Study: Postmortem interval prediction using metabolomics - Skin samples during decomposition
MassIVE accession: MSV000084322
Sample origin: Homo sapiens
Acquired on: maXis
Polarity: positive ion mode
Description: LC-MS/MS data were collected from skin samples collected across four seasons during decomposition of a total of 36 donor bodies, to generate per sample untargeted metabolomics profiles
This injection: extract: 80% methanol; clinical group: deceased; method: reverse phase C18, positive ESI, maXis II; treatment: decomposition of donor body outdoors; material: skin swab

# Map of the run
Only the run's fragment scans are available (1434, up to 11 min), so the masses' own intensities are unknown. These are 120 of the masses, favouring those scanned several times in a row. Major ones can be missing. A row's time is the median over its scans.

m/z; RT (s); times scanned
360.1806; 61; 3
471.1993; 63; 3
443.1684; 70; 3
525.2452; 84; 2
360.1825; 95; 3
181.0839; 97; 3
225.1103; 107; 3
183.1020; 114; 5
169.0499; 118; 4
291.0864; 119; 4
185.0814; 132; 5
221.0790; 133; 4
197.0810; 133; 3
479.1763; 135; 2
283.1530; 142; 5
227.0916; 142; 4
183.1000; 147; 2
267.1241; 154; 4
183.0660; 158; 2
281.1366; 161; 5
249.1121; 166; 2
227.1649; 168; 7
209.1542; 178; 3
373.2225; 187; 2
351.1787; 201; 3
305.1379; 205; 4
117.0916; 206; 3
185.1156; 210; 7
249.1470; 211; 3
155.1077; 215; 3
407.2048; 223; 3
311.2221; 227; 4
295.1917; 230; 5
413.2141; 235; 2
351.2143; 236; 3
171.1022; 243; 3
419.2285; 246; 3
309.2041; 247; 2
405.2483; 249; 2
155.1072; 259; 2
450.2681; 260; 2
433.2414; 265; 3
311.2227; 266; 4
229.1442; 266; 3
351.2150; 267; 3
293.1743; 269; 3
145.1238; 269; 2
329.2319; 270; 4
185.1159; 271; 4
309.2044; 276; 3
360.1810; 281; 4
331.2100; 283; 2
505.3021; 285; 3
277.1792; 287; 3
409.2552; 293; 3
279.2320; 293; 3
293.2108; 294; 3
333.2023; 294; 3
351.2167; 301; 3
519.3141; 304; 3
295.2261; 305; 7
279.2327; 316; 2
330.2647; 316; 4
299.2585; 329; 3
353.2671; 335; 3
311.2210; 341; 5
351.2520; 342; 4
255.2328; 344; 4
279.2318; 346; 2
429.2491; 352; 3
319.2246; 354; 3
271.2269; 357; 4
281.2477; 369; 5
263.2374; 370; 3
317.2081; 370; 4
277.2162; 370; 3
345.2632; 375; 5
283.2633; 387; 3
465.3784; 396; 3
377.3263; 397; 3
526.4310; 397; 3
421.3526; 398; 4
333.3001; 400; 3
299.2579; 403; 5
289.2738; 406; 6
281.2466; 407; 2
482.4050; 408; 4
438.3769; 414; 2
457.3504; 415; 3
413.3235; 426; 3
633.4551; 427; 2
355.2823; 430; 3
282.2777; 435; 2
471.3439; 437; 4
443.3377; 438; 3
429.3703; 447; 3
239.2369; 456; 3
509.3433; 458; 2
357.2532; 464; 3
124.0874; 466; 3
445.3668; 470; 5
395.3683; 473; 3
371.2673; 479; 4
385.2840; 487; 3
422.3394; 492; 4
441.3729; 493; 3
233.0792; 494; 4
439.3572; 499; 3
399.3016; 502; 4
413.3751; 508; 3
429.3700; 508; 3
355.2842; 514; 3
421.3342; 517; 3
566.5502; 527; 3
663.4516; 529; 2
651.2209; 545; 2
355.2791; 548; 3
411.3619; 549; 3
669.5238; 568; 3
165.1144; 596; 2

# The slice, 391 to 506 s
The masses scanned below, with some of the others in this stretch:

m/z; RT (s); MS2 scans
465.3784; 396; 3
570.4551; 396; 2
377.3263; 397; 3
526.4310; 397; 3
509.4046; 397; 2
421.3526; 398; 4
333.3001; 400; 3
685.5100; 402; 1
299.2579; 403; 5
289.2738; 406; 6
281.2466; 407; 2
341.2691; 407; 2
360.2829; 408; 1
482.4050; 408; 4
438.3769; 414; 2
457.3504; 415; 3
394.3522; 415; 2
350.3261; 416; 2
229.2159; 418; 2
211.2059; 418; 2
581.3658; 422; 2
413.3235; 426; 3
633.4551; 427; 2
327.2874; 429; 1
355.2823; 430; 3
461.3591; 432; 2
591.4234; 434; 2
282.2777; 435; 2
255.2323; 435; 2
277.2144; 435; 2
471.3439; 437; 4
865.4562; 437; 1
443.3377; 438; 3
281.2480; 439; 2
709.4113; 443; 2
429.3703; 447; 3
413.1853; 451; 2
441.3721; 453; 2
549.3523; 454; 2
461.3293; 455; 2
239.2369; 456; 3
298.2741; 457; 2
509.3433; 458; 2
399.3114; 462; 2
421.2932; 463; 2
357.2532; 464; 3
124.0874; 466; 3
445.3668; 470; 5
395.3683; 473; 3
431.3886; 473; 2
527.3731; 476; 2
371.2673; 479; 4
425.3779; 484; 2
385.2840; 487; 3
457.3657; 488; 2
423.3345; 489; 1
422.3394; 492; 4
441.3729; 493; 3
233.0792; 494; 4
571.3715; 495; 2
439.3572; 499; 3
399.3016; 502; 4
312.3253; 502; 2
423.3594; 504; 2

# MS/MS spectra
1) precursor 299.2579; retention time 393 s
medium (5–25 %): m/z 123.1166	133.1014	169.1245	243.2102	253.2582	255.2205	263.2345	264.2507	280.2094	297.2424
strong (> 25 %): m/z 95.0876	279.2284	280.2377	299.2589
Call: Ion formula probably C18H35O3+.

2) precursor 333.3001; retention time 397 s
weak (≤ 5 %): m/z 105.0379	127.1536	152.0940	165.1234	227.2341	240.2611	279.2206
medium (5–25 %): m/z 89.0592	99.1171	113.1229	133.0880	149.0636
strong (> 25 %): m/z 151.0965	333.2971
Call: Ion C19H41O4+, likely [M+H]+ of C19H40O4; structure open. Estimated probability 0.95. Likely class: Organooxygen compounds.
Possible structures for C19H40O4 [M+H]+ (probability):
  2-[2-(2-tridecoxyethoxy)ethoxy]ethanol, CCCCCCCCCCCCCOCCOCCOCCO (0.51)
  2-[2-[2-(11-methyldodecoxy)ethoxy]ethoxy]ethanol, CC(C)CCCCCCCCCCOCCOCCOCCO (0.05)
  not listed (0.44)
Peak assignments:
  m/z 99.1171 C7H15+
  m/z 151.0965 C6H15O4+
  m/z 333.2971 precursor

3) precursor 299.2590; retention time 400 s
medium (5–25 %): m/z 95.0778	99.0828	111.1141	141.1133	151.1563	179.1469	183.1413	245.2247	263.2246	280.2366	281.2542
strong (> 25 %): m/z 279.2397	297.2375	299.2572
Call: The ion is C18H35O3+. This scan alone may not settle the call. Some main peaks are unassigned, so the spectrum may be mixed.

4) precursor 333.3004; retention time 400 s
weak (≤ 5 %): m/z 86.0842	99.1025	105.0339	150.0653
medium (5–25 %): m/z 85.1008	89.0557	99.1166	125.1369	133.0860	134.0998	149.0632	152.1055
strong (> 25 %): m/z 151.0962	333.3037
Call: Ion C19H41O4+, likely [M+H]+ of C19H40O4; structure open. This scan alone may not settle the call. Estimated probability 0.84.
Possible structures for C19H40O4 [M+H]+ (probability):
  2-[2-(2-tridecoxyethoxy)ethoxy]ethanol, CCCCCCCCCCCCCOCCOCCOCCO (0.35)
  2-[2-[2-(2-pentyloctoxy)ethoxy]ethoxy]ethanol, CCCCCCC(CCCCC)COCCOCCOCCO (0.03)
  2-[2-(2-tridecan-5-yloxyethoxy)ethoxy]ethanol, CCCCCCCCC(CCCC)OCCOCCOCCO (0.03)
  2-[2-(2-tridecan-6-yloxyethoxy)ethoxy]ethanol, CCCCCCCC(CCCCC)OCCOCCOCCO (0.03)
  not listed (0.56)
Peak assignments:
  m/z 85.1008 C6H13+
  m/z 99.1166 C7H15+
  m/z 151.0962 C6H15O4+
  m/z 333.3037 precursor

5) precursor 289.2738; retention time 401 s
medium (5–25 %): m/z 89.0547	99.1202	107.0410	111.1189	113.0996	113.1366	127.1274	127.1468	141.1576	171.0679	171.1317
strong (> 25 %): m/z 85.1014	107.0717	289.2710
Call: Ion C17H37O3+, likely [M+H]+ of C17H36O3; structure open. This scan alone may not settle the call. Estimated probability 0.87.
Peak assignments:
  m/z 85.1014 C6H13+
  m/z 107.0717 C4H11O3+
  m/z 127.1468 C9H19+
  m/z 289.2710 precursor

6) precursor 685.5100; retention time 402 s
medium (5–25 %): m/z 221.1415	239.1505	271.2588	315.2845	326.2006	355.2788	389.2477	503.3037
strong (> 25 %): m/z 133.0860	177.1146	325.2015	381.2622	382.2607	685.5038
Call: The ion is C35H73O12+. This scan alone may not settle the call.

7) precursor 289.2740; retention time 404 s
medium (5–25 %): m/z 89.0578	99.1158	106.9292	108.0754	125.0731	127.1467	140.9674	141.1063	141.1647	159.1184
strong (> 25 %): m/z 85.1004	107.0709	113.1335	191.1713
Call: Ion C17H37O3+, likely [M+H]+ of C17H36O3; structure open. This scan alone may not settle the call. Estimated probability 0.89.
Possible structures for C17H36O3 [M+H]+ (probability):
  2-(2-tridecoxyethoxy)ethanol, CCCCCCCCCCCCCOCCOCCO (0.10)
  not listed (0.90)
Peak assignments:
  m/z 85.1004 C6H13+
  m/z 99.1158 C7H15+
  m/z 107.0709 C4H11O3+
  m/z 113.1335 C8H17+
  m/z 127.1467 C9H19+
  m/z 141.1647 C10H21+

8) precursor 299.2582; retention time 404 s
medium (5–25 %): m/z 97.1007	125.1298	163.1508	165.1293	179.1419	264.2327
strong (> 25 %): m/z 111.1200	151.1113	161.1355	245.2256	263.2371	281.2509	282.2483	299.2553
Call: The ion is C18H35O3+.

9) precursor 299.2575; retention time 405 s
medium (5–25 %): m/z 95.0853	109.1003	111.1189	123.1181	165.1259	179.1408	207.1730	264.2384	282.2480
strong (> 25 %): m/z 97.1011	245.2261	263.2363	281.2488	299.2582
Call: The ion is C18H35O3+. Estimated probability 1.00.
Peak assignments:
  m/z 95.0853 C7H11+
  m/z 97.1011 C7H13+
  m/z 109.1003 C8H13+
  m/z 123.1181 C9H15+
  m/z 245.2261 C18H29+ loss of 3 H2O
  m/z 263.2363 C18H31O+ loss of 2 H2O
  m/z 281.2488 C18H33O2+ loss of H2O
  m/z 299.2582 precursor

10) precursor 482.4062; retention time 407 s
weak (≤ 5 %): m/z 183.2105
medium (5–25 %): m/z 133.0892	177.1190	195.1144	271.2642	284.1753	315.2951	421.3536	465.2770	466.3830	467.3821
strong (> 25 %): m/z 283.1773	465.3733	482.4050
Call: Ion formula probably C25H56NO7+. This ion alone may not settle the call.

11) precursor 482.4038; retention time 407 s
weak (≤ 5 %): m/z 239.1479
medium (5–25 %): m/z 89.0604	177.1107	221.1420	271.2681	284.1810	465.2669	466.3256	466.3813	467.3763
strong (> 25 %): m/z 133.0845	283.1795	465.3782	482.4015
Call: Ion formula probably C25H56NO7+. This ion alone may not settle the call. Estimated probability 0.80.
Peak assignments:
  m/z 239.1479 C10H23O6+
  m/z 465.3782 C25H53O7+ loss of NH3
  m/z 482.4015 precursor

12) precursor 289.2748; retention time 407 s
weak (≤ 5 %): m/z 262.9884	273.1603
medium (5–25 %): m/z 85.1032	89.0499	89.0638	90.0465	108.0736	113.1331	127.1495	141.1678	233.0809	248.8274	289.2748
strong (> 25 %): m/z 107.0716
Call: Ion C17H37O3+, likely [M+H]+ of C17H36O3; structure open. This scan alone may not settle the call. Estimated probability 0.89.
Possible structures for C17H36O3 [M+H]+ (probability):
  2-(2-tridecoxyethoxy)ethanol, CCCCCCCCCCCCCOCCOCCO (0.10)
  not listed (0.90)
Peak assignments:
  m/z 107.0716 C4H11O3+
  m/z 113.1331 C8H17+
  m/z 127.1495 C9H19+
  m/z 289.2748 precursor

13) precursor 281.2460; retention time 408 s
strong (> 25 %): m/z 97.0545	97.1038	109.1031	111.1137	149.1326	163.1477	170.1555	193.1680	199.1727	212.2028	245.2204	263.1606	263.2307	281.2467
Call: The ion is C18H33O2+. This scan alone may not settle the call. Some main peaks are unassigned, so the spectrum may be mixed.

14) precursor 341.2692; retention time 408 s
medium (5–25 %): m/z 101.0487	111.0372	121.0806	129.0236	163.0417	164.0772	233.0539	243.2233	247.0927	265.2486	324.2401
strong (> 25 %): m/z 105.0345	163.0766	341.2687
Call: Tentative formulas, best first: C20H37O4+, score 0.08. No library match.

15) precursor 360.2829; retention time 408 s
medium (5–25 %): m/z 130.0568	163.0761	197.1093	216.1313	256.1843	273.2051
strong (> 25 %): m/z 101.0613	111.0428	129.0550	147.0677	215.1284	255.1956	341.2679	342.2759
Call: Mass differences fit H2O to 342.2759. Tentative formulas, best first: C18H38N3O4+, score 0.72. If right, neutral C18H37N3O4, [M+H]+. If C18H38N3O4+: assigned product ions: 342.2759 C18H36N3O3+, 273.2051 C15H29O4+, 255.1956 C15H27O3+, 215.1284 C11H19O4+, 163.0761 C10H11O2+, 129.0550 C6H9O3+, 101.0613 C5H9O2+. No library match.

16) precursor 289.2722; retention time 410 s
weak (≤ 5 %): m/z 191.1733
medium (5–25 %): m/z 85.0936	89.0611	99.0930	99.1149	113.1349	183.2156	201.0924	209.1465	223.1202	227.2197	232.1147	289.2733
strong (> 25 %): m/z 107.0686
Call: Ion C17H37O3+, likely [M+H]+ of C17H36O3; structure open. This scan alone may not settle the call. Estimated probability 0.89.
Possible structures for C17H36O3 [M+H]+ (probability):
  2-(2-tridecoxyethoxy)ethanol, CCCCCCCCCCCCCOCCOCCO (0.10)
  not listed (0.90)
Peak assignments:
  m/z 107.0686 C4H11O3+
  m/z 289.2733 precursor

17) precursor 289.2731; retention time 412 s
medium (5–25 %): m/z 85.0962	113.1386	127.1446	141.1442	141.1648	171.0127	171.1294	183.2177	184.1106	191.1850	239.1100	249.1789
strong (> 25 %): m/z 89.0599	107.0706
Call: Ion C17H37O3+, likely [M+H]+ of C17H36O3; structure open. This scan alone may not settle the call. Estimated probability 0.89.
Possible structures for C17H36O3 [M+H]+ (probability):
  2-(2-tridecoxyethoxy)ethanol, CCCCCCCCCCCCCOCCOCCO (0.10)
  not listed (0.90)
Peak assignments:
  m/z 107.0706 C4H11O3+
  m/z 141.1648 C10H21+

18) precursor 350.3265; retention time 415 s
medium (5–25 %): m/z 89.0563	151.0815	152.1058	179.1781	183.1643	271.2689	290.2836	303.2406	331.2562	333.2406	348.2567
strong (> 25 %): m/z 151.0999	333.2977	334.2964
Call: Ion formula probably C19H44NO4+. Estimated probability 0.58.
Peak assignments:
  m/z 179.1781 C13H23+
  m/z 333.2977 C19H41O4+ loss of NH3
  m/z 334.2964 C18H40NO4+ loss of CH4

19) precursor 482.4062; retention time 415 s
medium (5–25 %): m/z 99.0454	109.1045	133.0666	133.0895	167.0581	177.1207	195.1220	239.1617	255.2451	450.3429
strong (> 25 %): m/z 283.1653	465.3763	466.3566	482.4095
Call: Ion C25H56NO7+, likely [M+NH4]+ of C25H52O7; structure open. This scan alone may not settle the call. Estimated probability 0.76.
Possible structures for C25H52O7 [M+NH4]+ (probability):
  CCCCCCCCCCCCCOCCOCCOCCOCCOCCOCCO (0.24)
  CC(C)CCCCCCCCCCOCCOCCOCCOCCOCCOCCO (0.11)
  not listed (0.65)
Peak assignments:
  m/z 99.0454 C5H7O2+
  m/z 133.0666 C9H9O+
  m/z 195.1220 C8H19O5+
  m/z 239.1617 C14H23O3+
  m/z 465.3763 C25H53O7+ loss of NH3
  m/z 482.4095 precursor

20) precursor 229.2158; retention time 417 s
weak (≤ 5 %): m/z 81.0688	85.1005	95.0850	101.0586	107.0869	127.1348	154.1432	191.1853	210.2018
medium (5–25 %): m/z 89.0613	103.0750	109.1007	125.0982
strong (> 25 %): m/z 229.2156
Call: Ion C14H29O2+, likely [M+H]+ of C14H28O2; structure open.

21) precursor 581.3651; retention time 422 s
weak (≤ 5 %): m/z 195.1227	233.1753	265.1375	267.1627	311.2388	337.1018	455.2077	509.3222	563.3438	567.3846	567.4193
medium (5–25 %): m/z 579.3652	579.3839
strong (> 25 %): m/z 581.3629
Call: Ion formula probably C30H54NaO9+. This ion alone may not settle the call.

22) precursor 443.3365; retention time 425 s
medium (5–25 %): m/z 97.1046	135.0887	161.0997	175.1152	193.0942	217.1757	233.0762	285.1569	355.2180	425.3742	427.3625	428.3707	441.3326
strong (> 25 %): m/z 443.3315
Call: Ion formula probably C23H48NaO6+. This ion alone may not settle the call.

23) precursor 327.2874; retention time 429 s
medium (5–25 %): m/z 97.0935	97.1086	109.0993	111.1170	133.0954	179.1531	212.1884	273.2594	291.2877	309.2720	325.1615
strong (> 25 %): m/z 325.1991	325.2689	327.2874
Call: Low-mass fragments fit 111.1170 C8H15+. Formula: undetermined. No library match.

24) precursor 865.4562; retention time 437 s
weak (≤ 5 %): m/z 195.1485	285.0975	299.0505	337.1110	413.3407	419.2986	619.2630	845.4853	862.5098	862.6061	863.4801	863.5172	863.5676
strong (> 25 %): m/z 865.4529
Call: Formula: undetermined. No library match.

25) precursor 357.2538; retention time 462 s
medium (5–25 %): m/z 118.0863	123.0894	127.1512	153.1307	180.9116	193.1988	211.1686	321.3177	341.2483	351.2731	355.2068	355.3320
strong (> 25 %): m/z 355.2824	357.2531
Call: Low-mass fragments fit 118.0863 C5H12NO2+. Formula: undetermined. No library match.

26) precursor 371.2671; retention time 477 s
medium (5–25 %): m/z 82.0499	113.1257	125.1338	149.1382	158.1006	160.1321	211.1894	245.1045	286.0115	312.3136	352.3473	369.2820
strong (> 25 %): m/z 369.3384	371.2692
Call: Low-mass fragments fit 149.1382 C5H17N4O+, 125.1338 C9H17+. Formula: undetermined. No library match.

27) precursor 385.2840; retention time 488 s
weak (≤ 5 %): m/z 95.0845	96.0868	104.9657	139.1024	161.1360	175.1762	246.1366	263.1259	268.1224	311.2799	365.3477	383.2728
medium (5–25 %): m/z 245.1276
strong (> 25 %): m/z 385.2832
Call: Tentative formulas, best first: C24H37N2O2+, score 0.12. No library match.

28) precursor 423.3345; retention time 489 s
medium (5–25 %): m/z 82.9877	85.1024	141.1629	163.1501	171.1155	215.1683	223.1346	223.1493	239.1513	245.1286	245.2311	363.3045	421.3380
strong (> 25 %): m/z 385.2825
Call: Low-mass fragments fit 141.1629 C10H21+, 85.1024 C6H13+. Formula: undetermined. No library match.

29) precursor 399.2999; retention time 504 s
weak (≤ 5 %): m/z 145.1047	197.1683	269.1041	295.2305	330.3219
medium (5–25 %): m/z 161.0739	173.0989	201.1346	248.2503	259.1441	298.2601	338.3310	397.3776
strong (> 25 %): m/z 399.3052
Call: Formula: undetermined. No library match.

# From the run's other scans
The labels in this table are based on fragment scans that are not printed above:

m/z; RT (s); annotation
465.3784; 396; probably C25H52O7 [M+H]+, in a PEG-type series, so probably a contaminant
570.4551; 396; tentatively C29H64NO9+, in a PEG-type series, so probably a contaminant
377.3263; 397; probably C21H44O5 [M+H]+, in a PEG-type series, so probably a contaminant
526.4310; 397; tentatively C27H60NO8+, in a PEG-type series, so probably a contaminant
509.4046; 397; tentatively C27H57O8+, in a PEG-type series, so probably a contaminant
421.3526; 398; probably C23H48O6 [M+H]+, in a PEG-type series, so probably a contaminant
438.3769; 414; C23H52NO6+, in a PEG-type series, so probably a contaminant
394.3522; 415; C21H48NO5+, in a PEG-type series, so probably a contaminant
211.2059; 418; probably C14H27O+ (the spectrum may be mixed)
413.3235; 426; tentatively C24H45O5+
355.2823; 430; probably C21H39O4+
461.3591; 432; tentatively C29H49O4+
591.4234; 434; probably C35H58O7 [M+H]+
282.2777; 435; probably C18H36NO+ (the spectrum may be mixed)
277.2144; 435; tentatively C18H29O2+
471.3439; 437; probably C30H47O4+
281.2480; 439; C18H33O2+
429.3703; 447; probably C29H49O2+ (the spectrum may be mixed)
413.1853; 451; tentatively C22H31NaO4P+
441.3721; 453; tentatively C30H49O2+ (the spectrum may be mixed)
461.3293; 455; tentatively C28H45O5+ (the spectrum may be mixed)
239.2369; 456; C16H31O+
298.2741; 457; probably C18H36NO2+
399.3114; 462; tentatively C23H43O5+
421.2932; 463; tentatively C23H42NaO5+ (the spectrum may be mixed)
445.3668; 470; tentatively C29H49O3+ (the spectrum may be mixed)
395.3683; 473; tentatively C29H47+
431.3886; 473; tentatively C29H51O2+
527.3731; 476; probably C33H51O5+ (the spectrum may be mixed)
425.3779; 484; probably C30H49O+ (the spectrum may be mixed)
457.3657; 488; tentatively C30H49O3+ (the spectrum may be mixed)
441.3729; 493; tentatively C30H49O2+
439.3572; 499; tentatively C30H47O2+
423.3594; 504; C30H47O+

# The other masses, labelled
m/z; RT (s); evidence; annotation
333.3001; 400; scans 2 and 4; probably C19H40O4 [M+H]+, in a PEG-type series, so probably a contaminant
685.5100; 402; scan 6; probably C35H73O12+
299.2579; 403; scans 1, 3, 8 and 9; tentatively C18H35O3+
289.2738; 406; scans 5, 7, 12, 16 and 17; probably C17H36O3 [M+H]+, in a PEG-type series, so probably a contaminant
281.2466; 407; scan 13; probably C18H33O2+ (the spectrum may be mixed)
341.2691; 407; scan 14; no label
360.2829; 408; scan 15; no label
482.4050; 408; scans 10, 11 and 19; probably C25H52O7 [M+NH4]+, in a PEG-type series, so probably a contaminant
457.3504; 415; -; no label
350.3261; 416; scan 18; tentatively C19H44NO4+, in a PEG-type series, so probably a contaminant
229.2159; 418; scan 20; probably C14H28O2 [M+H]+
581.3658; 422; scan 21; tentatively C30H54NaO9+
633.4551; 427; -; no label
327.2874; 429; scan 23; no label
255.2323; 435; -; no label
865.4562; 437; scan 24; no label
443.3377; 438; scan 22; tentatively C23H48NaO6+
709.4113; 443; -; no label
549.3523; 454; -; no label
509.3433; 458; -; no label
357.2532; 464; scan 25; no label
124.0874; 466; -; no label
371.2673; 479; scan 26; no label
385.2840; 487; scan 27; no label
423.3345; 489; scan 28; no label
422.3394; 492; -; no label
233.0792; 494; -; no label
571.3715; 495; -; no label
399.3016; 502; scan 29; no label
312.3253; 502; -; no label